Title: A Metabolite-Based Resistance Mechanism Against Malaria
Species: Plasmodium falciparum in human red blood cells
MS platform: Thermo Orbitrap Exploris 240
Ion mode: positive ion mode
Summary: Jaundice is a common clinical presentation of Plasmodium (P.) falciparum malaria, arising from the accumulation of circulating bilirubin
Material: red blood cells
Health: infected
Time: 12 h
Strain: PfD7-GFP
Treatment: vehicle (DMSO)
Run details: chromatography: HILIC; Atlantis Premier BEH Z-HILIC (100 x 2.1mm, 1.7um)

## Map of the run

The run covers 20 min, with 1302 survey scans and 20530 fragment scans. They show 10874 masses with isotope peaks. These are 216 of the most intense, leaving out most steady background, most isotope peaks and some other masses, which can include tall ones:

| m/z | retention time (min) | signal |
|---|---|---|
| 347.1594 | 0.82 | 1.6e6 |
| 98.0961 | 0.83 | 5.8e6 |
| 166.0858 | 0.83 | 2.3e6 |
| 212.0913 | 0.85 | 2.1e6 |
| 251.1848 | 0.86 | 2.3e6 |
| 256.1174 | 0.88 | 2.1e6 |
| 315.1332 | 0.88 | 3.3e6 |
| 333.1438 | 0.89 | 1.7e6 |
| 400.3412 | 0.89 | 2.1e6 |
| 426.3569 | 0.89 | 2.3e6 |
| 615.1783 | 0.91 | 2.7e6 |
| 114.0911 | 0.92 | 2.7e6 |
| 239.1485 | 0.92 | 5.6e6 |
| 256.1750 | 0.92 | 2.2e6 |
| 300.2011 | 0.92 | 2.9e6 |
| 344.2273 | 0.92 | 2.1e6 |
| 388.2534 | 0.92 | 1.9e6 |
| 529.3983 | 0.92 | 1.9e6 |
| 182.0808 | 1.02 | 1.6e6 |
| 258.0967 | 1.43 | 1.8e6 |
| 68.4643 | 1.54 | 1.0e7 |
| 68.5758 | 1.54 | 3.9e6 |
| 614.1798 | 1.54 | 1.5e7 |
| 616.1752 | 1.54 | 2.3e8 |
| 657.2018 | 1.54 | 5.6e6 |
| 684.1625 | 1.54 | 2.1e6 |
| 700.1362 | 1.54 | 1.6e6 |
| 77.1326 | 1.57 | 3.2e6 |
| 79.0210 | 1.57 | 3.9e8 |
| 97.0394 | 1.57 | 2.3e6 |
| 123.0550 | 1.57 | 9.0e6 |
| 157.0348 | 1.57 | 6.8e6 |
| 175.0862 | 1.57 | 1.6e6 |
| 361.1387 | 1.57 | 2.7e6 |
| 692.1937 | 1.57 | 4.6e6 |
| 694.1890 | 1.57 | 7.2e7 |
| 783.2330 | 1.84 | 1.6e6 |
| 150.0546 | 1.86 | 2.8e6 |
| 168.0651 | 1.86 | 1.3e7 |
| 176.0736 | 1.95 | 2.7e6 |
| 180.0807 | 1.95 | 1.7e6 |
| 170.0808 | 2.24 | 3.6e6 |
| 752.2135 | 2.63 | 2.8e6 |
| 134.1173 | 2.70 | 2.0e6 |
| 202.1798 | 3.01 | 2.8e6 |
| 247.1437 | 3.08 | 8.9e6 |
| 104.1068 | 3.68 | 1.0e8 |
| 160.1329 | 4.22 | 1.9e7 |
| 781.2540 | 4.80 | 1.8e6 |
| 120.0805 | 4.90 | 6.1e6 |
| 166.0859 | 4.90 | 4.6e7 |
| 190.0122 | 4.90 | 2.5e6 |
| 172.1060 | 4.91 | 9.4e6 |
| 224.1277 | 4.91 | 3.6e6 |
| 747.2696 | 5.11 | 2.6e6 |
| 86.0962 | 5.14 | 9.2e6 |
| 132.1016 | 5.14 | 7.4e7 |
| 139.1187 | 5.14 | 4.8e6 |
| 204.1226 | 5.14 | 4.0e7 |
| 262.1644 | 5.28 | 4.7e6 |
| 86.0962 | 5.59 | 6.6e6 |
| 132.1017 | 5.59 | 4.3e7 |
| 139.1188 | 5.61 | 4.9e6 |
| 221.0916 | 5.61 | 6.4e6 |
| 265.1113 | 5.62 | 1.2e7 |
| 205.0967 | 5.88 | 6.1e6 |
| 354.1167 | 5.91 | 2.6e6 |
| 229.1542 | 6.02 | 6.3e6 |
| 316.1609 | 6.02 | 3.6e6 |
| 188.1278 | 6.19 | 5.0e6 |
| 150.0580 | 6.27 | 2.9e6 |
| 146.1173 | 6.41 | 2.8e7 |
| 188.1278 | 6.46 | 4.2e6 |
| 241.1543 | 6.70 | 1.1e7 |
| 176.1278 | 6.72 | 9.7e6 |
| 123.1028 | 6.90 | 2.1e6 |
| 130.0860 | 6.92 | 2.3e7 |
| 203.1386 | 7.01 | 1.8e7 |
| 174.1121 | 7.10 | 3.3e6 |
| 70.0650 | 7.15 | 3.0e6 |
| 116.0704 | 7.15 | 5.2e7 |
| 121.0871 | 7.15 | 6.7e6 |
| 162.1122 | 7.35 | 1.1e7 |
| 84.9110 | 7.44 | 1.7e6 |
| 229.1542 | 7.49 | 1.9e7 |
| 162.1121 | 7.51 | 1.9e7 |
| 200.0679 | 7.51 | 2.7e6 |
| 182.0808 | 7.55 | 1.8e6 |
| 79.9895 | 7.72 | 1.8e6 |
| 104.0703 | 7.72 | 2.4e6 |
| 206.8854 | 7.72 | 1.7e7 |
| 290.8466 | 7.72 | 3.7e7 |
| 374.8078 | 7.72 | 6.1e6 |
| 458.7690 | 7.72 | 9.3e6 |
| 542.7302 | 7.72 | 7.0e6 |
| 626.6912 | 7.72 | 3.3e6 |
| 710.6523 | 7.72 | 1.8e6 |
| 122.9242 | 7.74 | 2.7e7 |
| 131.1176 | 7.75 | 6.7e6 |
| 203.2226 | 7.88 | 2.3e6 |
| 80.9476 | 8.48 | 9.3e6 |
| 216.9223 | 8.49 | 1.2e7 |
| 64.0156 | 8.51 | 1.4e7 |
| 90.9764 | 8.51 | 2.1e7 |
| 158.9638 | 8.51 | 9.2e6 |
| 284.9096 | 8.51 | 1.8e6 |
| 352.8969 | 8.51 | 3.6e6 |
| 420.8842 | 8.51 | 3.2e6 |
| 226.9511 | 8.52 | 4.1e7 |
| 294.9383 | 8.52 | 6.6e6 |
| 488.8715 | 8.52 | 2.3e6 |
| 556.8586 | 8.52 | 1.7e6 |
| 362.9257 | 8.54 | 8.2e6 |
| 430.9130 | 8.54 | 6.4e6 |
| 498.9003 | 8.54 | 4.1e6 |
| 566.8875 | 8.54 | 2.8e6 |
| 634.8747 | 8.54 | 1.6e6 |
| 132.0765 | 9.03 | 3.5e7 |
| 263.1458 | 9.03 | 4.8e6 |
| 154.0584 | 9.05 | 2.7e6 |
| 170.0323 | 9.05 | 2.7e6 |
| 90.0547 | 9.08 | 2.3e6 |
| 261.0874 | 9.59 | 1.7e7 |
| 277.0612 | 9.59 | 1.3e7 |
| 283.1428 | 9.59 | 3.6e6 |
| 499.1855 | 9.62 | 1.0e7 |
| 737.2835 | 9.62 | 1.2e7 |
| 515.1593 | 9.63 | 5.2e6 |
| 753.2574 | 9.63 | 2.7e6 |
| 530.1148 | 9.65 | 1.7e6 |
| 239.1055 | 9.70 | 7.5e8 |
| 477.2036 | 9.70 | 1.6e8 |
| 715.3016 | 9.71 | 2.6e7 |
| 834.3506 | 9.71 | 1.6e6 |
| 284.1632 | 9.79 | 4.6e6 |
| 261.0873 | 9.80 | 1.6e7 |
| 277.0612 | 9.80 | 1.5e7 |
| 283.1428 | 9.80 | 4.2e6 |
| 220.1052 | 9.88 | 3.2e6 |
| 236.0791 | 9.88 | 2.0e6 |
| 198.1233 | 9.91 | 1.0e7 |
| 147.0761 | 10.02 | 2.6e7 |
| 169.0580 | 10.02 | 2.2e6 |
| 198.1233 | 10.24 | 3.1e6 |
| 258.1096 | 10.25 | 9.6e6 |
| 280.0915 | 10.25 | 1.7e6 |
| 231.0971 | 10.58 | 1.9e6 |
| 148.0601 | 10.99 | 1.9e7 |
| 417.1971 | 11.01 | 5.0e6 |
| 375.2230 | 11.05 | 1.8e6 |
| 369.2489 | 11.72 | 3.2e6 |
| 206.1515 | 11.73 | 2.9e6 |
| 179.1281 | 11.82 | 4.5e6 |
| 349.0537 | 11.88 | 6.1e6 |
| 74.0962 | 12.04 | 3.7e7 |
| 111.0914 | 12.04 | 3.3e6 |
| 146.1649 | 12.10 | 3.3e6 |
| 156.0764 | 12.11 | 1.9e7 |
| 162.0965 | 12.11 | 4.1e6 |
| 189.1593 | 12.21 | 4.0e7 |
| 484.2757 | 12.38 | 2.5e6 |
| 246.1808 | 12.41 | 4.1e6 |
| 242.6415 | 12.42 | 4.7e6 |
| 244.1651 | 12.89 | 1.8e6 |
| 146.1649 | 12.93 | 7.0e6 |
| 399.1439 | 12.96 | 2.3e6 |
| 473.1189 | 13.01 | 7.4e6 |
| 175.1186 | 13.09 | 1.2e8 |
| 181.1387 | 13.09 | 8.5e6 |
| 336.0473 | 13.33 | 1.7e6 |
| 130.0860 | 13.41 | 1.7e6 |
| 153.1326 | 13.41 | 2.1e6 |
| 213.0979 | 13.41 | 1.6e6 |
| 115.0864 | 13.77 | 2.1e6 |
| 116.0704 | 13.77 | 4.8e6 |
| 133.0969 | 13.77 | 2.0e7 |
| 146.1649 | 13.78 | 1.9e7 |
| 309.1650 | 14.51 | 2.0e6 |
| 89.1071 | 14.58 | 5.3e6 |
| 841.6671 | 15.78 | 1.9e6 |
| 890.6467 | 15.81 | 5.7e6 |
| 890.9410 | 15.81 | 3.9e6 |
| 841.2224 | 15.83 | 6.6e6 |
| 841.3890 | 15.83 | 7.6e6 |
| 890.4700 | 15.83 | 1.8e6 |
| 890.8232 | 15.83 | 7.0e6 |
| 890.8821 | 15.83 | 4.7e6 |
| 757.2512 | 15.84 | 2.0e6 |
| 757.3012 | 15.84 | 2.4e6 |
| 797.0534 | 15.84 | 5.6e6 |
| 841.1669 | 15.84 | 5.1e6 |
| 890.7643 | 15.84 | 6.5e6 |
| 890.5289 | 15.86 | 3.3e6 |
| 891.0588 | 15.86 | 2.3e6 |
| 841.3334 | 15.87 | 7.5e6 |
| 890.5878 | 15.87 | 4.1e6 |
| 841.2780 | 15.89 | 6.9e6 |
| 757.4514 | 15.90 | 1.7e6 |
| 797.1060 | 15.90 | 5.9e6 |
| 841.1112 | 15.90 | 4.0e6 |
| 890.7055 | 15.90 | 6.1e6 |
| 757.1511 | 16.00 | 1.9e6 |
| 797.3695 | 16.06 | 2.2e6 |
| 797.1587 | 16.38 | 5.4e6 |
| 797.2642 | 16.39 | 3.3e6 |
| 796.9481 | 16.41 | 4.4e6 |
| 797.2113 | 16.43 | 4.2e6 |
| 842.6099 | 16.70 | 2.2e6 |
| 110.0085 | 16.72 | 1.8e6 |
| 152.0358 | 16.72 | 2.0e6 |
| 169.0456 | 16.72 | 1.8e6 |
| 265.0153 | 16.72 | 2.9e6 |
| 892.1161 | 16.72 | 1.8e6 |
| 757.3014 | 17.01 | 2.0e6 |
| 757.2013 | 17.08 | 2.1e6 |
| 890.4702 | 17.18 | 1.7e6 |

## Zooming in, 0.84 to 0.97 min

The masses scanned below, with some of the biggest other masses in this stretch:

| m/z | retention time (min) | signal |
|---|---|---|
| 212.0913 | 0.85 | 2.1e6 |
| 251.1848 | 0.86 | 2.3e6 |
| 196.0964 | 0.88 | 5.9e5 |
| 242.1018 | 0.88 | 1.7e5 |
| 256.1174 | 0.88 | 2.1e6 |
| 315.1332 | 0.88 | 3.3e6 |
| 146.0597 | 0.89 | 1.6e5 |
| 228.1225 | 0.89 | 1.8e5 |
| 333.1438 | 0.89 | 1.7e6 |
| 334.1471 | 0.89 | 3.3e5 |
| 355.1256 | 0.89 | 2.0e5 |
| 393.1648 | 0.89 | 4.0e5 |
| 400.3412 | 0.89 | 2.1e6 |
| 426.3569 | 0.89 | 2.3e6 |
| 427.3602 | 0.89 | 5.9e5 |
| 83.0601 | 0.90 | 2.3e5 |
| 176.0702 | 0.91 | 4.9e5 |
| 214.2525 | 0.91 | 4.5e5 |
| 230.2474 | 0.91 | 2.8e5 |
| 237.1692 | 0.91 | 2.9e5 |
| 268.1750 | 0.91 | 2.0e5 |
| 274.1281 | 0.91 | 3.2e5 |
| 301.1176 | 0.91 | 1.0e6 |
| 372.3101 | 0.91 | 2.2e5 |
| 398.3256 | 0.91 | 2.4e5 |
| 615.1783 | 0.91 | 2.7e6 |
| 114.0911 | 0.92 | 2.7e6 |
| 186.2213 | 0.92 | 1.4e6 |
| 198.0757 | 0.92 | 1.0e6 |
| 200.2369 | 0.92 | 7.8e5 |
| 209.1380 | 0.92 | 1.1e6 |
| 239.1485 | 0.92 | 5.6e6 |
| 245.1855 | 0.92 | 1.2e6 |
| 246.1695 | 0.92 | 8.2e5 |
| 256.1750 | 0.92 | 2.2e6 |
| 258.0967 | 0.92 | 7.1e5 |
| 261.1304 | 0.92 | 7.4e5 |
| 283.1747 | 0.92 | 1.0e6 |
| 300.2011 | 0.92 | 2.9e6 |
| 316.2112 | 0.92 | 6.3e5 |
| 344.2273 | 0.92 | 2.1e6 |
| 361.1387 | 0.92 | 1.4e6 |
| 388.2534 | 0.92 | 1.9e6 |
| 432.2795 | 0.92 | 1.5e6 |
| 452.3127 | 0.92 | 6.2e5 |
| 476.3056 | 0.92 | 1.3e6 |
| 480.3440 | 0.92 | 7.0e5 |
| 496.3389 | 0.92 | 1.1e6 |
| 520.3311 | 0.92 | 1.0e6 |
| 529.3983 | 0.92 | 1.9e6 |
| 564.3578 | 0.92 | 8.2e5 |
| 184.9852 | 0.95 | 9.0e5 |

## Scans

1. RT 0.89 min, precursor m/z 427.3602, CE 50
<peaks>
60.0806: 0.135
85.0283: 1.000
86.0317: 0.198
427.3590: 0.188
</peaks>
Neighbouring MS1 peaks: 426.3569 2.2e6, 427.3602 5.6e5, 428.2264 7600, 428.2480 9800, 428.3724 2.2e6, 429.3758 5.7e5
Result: Ion formula C25H48NO4+; adduct and structure open. Likely class: Fatty Acyls. The selected precursor is its M+1 isotope peak.

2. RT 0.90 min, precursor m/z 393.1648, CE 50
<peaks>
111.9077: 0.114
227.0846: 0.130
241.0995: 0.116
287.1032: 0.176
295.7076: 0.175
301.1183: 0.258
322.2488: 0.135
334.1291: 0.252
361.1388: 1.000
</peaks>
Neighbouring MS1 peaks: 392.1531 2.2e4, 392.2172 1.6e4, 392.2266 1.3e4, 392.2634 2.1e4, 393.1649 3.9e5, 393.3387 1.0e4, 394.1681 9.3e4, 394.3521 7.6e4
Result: Tentative composition C19H25N2O7+.
Peaks: m/z 227.0846 C18H11+; m/z 287.1032 C15H15N2O4+; m/z 301.1183 C16H17N2O4+ (loss of C3H8O3); m/z 334.1291 C17H20NO6+ (loss of C2H5NO); m/z 361.1388 C18H21N2O6+ (loss of CH4O)

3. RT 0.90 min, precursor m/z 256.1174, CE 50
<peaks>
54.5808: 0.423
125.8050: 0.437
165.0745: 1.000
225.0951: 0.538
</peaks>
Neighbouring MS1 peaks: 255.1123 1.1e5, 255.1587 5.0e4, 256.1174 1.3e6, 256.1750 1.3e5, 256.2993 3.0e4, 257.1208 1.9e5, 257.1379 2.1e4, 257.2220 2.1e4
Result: Ion formula C12H18NO5+; adduct and structure open. A better scan would help confirm this. Some main peaks are unassigned, so the spectrum may be mixed.

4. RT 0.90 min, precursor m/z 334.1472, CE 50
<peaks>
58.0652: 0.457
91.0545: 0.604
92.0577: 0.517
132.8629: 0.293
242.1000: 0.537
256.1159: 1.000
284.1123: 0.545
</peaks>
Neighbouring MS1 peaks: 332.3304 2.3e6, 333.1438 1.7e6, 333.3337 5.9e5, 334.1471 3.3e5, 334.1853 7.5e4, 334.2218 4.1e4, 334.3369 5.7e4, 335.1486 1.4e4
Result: Tentative composition C17H21N2O5+. The selected precursor is its M+1 isotope peak.

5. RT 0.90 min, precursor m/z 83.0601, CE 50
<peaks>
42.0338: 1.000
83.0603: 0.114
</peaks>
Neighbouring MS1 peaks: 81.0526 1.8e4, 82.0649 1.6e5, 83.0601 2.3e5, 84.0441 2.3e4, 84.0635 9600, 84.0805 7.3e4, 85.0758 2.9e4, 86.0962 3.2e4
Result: Ion formula C4H7N2+; adduct and structure open. A better scan would help confirm this.
Peaks: m/z 42.0338 C2H4N+ (loss of C2H3N); m/z 83.0603 C4H7N2+ (precursor)

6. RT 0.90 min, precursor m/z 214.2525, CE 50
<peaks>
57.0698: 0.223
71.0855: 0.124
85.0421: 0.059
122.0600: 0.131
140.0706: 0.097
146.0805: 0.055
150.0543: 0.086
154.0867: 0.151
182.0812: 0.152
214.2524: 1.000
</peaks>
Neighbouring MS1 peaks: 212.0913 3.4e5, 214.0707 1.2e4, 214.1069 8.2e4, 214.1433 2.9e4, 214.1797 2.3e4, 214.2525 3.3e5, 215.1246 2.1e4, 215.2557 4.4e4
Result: Ion formula C14H32N+; adduct and structure open.

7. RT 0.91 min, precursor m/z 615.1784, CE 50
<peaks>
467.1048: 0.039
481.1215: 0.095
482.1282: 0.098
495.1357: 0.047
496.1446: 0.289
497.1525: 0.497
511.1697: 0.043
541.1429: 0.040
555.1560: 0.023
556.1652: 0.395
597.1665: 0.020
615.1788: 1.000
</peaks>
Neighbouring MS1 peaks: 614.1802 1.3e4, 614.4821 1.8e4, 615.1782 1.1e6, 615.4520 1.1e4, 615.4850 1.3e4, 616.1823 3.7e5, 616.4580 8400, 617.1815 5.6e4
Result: No confident match or formula.

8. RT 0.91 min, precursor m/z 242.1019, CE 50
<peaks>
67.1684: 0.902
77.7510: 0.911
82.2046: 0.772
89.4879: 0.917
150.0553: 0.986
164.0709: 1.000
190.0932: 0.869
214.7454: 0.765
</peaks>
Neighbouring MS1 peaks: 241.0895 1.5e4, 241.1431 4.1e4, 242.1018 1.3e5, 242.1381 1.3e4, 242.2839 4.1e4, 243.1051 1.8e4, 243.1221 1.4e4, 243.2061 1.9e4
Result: Ion formula C11H16NO5+; adduct and structure open. Some main peaks are unassigned, so the spectrum may be mixed.

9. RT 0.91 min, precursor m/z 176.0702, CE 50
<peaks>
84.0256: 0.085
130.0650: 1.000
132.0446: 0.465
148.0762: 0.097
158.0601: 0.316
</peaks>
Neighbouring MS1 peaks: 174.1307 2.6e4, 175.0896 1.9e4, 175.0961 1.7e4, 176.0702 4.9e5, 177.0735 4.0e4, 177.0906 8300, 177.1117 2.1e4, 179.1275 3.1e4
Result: Likely formula C10H9NO2 ([M+H]+, ion C10H10NO2+).
Peaks: m/z 130.0650 C9H8N+ (loss of CH2O2); m/z 132.0446 C8H6NO+ (loss of C2H4O); m/z 148.0762 C9H10NO+ (loss of CO); m/z 158.0601 C10H8NO+ (loss of H2O)

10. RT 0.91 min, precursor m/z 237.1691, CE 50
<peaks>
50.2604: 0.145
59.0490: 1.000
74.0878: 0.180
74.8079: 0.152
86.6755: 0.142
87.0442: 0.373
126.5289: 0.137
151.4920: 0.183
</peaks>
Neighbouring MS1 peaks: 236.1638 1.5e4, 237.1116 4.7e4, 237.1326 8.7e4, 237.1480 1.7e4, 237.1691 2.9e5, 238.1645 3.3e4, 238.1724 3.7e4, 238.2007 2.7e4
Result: Ion formula C11H25O5+; adduct and structure open.
Peaks: m/z 59.0490 C3H7O+; m/z 87.0442 C4H7O2+

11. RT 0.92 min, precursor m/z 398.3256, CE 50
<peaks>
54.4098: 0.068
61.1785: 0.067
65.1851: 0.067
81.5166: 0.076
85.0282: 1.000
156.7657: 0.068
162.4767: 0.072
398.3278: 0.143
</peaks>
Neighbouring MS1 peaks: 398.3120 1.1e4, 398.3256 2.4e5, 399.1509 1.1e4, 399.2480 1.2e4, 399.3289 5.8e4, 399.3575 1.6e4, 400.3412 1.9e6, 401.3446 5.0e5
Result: Ion formula C23H44NO4+; adduct and structure open. A better scan would help confirm this.
Peaks: m/z 85.0282 C4H5O2+; m/z 398.3278 C23H44NO4+ (precursor)

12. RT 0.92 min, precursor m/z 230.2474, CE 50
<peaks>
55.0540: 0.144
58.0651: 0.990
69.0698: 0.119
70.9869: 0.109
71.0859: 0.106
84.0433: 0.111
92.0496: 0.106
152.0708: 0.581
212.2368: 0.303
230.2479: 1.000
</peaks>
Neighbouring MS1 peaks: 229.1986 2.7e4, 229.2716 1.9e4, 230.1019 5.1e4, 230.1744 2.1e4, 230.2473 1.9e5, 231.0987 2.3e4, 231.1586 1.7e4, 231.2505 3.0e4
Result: Likely formula C14H31NO ([M+H]+, ion C14H32NO+).
Peaks: m/z 55.0540 C4H7+; m/z 58.0651 C3H8N+; m/z 69.0698 C5H9+; m/z 71.0859 C5H11+; m/z 212.2368 C14H30N+ (loss of H2O); m/z 230.2479 C14H32NO+ (precursor)

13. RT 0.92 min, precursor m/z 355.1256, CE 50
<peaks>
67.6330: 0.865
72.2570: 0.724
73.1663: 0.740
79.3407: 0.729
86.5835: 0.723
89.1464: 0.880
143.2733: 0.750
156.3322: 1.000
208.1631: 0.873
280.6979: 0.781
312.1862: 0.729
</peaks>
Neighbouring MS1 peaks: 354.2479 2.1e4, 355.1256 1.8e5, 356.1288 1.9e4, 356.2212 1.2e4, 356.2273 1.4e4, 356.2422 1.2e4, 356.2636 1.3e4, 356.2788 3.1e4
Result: Tentative composition C17H20N2NaO5+. Another ion of the same compound would help confirm this. Some main peaks are unassigned, so the spectrum may be mixed.

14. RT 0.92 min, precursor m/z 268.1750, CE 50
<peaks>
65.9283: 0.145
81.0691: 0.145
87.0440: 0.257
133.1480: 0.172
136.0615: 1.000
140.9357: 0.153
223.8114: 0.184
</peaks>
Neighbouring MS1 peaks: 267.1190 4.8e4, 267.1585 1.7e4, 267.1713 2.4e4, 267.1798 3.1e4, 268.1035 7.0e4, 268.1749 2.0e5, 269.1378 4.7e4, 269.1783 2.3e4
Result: Ion formula C11H26NO6+; adduct and structure open. A better scan would help confirm this.

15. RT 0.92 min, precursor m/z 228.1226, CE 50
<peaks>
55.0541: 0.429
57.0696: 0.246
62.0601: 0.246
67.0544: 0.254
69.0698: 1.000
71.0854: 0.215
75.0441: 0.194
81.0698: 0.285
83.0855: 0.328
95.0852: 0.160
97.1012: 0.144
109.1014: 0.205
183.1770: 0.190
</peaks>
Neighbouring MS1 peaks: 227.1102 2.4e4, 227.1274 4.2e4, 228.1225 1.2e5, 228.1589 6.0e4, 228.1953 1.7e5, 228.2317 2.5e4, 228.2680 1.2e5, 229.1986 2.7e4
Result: Ion formula C11H18NO4+; adduct and structure open.
Peaks: m/z 55.0541 C4H7+; m/z 57.0696 C4H9+; m/z 67.0544 C5H7+; m/z 69.0698 C5H9+; m/z 71.0854 C5H11+; m/z 75.0441 C3H7O2+; m/z 81.0698 C6H9+; m/z 83.0855 C6H11+; m/z 95.0852 C7H11+; m/z 97.1012 C7H13+; m/z 109.1014 C8H13+

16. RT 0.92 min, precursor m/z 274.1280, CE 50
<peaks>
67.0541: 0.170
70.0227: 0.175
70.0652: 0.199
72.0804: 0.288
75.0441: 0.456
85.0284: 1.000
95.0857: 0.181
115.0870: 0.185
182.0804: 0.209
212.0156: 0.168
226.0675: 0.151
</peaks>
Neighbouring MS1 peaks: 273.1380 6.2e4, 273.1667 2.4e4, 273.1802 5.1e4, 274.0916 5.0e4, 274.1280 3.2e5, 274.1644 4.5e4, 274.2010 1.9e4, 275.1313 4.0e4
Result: Tentative composition C12H20NO6+.
Peaks: m/z 67.0541 C5H7+; m/z 70.0652 C4H8N+; m/z 72.0804 C4H10N+; m/z 75.0441 C3H7O2+; m/z 85.0284 C4H5O2+; m/z 95.0857 C7H11+; m/z 182.0804 C9H12NO3+ (loss of C3H8O3)

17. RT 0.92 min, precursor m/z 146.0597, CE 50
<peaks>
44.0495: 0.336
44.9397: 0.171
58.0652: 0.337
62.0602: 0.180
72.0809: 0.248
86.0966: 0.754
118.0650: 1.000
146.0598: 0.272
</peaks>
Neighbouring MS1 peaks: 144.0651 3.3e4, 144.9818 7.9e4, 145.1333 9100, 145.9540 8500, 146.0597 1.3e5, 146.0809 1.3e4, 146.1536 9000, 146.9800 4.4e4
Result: Ion formula C9H8NO+; adduct and structure open.

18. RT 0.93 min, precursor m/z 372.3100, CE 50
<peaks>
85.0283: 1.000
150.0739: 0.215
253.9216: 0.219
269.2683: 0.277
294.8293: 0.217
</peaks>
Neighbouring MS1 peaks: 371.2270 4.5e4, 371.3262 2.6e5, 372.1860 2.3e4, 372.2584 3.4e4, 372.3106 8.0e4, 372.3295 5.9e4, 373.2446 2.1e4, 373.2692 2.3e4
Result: Tentative composition C21H42NO4+. Likely class: Fatty Acyls. The spectrum may be mixed.
Peaks: m/z 85.0283 C4H5O2+

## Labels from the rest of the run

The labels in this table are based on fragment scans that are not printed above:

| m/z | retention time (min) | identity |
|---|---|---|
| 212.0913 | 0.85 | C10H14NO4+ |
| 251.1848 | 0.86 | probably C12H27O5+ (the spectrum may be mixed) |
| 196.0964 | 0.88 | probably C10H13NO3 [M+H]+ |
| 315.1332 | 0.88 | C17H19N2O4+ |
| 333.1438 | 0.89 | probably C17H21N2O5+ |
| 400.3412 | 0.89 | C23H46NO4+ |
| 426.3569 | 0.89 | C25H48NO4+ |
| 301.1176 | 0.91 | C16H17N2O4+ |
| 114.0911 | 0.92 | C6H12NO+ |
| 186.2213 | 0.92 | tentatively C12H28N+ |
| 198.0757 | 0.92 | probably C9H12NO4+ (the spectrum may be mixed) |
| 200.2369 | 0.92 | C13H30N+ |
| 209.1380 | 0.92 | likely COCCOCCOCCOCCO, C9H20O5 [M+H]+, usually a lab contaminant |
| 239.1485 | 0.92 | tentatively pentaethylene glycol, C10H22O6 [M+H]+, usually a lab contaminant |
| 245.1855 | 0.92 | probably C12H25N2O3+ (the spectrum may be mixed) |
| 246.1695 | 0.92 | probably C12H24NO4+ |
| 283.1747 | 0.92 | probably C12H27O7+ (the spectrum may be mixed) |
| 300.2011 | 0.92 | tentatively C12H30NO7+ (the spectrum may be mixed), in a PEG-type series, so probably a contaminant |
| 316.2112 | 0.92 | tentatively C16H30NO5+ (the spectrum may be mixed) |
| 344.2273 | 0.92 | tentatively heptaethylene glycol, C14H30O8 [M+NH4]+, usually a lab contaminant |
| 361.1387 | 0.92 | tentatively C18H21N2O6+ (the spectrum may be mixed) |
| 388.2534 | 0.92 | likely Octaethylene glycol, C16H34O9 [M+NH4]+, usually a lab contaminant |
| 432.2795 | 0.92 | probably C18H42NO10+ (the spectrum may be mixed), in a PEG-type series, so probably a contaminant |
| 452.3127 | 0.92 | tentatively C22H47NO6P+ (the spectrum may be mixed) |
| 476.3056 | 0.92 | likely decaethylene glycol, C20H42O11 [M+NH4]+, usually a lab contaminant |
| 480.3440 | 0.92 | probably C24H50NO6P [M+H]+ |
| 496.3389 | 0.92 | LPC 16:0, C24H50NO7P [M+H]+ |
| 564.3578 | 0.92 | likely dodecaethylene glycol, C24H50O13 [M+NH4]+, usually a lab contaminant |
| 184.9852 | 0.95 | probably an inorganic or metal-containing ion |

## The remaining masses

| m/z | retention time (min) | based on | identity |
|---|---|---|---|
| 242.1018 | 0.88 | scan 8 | probably C11H16NO5+ (the spectrum may be mixed) |
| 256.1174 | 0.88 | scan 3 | probably C12H18NO5+ (the spectrum may be mixed) |
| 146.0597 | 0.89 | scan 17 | probably C9H8NO+ |
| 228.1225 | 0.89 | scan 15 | C11H18NO4+ |
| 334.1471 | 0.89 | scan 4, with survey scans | probably an isotope peak of 333.1438 |
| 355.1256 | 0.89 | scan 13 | tentatively C17H20N2NaO5+ (the spectrum may be mixed) |
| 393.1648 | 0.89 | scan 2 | tentatively C19H25N2O7+ |
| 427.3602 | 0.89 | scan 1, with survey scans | probably an isotope peak of 426.3569 |
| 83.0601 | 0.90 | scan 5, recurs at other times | probably C4H7N2+ (perhaps background, or a peak's tail) |
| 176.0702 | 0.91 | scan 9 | probably C10H9NO2 [M+H]+ |
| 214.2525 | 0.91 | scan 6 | probably C14H32N+ |
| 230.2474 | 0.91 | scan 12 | probably C14H31NO [M+H]+ |
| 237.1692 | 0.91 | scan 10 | C11H25O5+ |
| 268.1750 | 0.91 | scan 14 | probably C11H26NO6+ |
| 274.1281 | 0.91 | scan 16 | tentatively C12H20NO6+ |
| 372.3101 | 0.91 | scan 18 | tentatively C21H42NO4+ (the spectrum may be mixed) |
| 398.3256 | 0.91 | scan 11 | probably C23H44NO4+ |
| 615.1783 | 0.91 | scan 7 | not assigned |
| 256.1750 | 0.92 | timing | probably [M+NH4]+ of the molecule that gives 239.1485 (tentatively pentaethylene glycol), usually a lab contaminant |
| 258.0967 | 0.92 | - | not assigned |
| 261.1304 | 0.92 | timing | probably [M+Na]+ of the molecule that gives 239.1485 (tentatively pentaethylene glycol), usually a lab contaminant |
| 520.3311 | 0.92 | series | probably an ethoxylated polymer, one of a series 44.026 Da apart in neutral mass |
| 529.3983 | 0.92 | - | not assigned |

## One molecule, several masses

- At 0.92 min, 3 masses probably come from one molecule, tentatively pentaethylene glycol (C10H22O6), usually a lab contaminant: 239.1485 [M+H]+, 261.1304 [M+Na]+ and 256.1750 [M+NH4]+.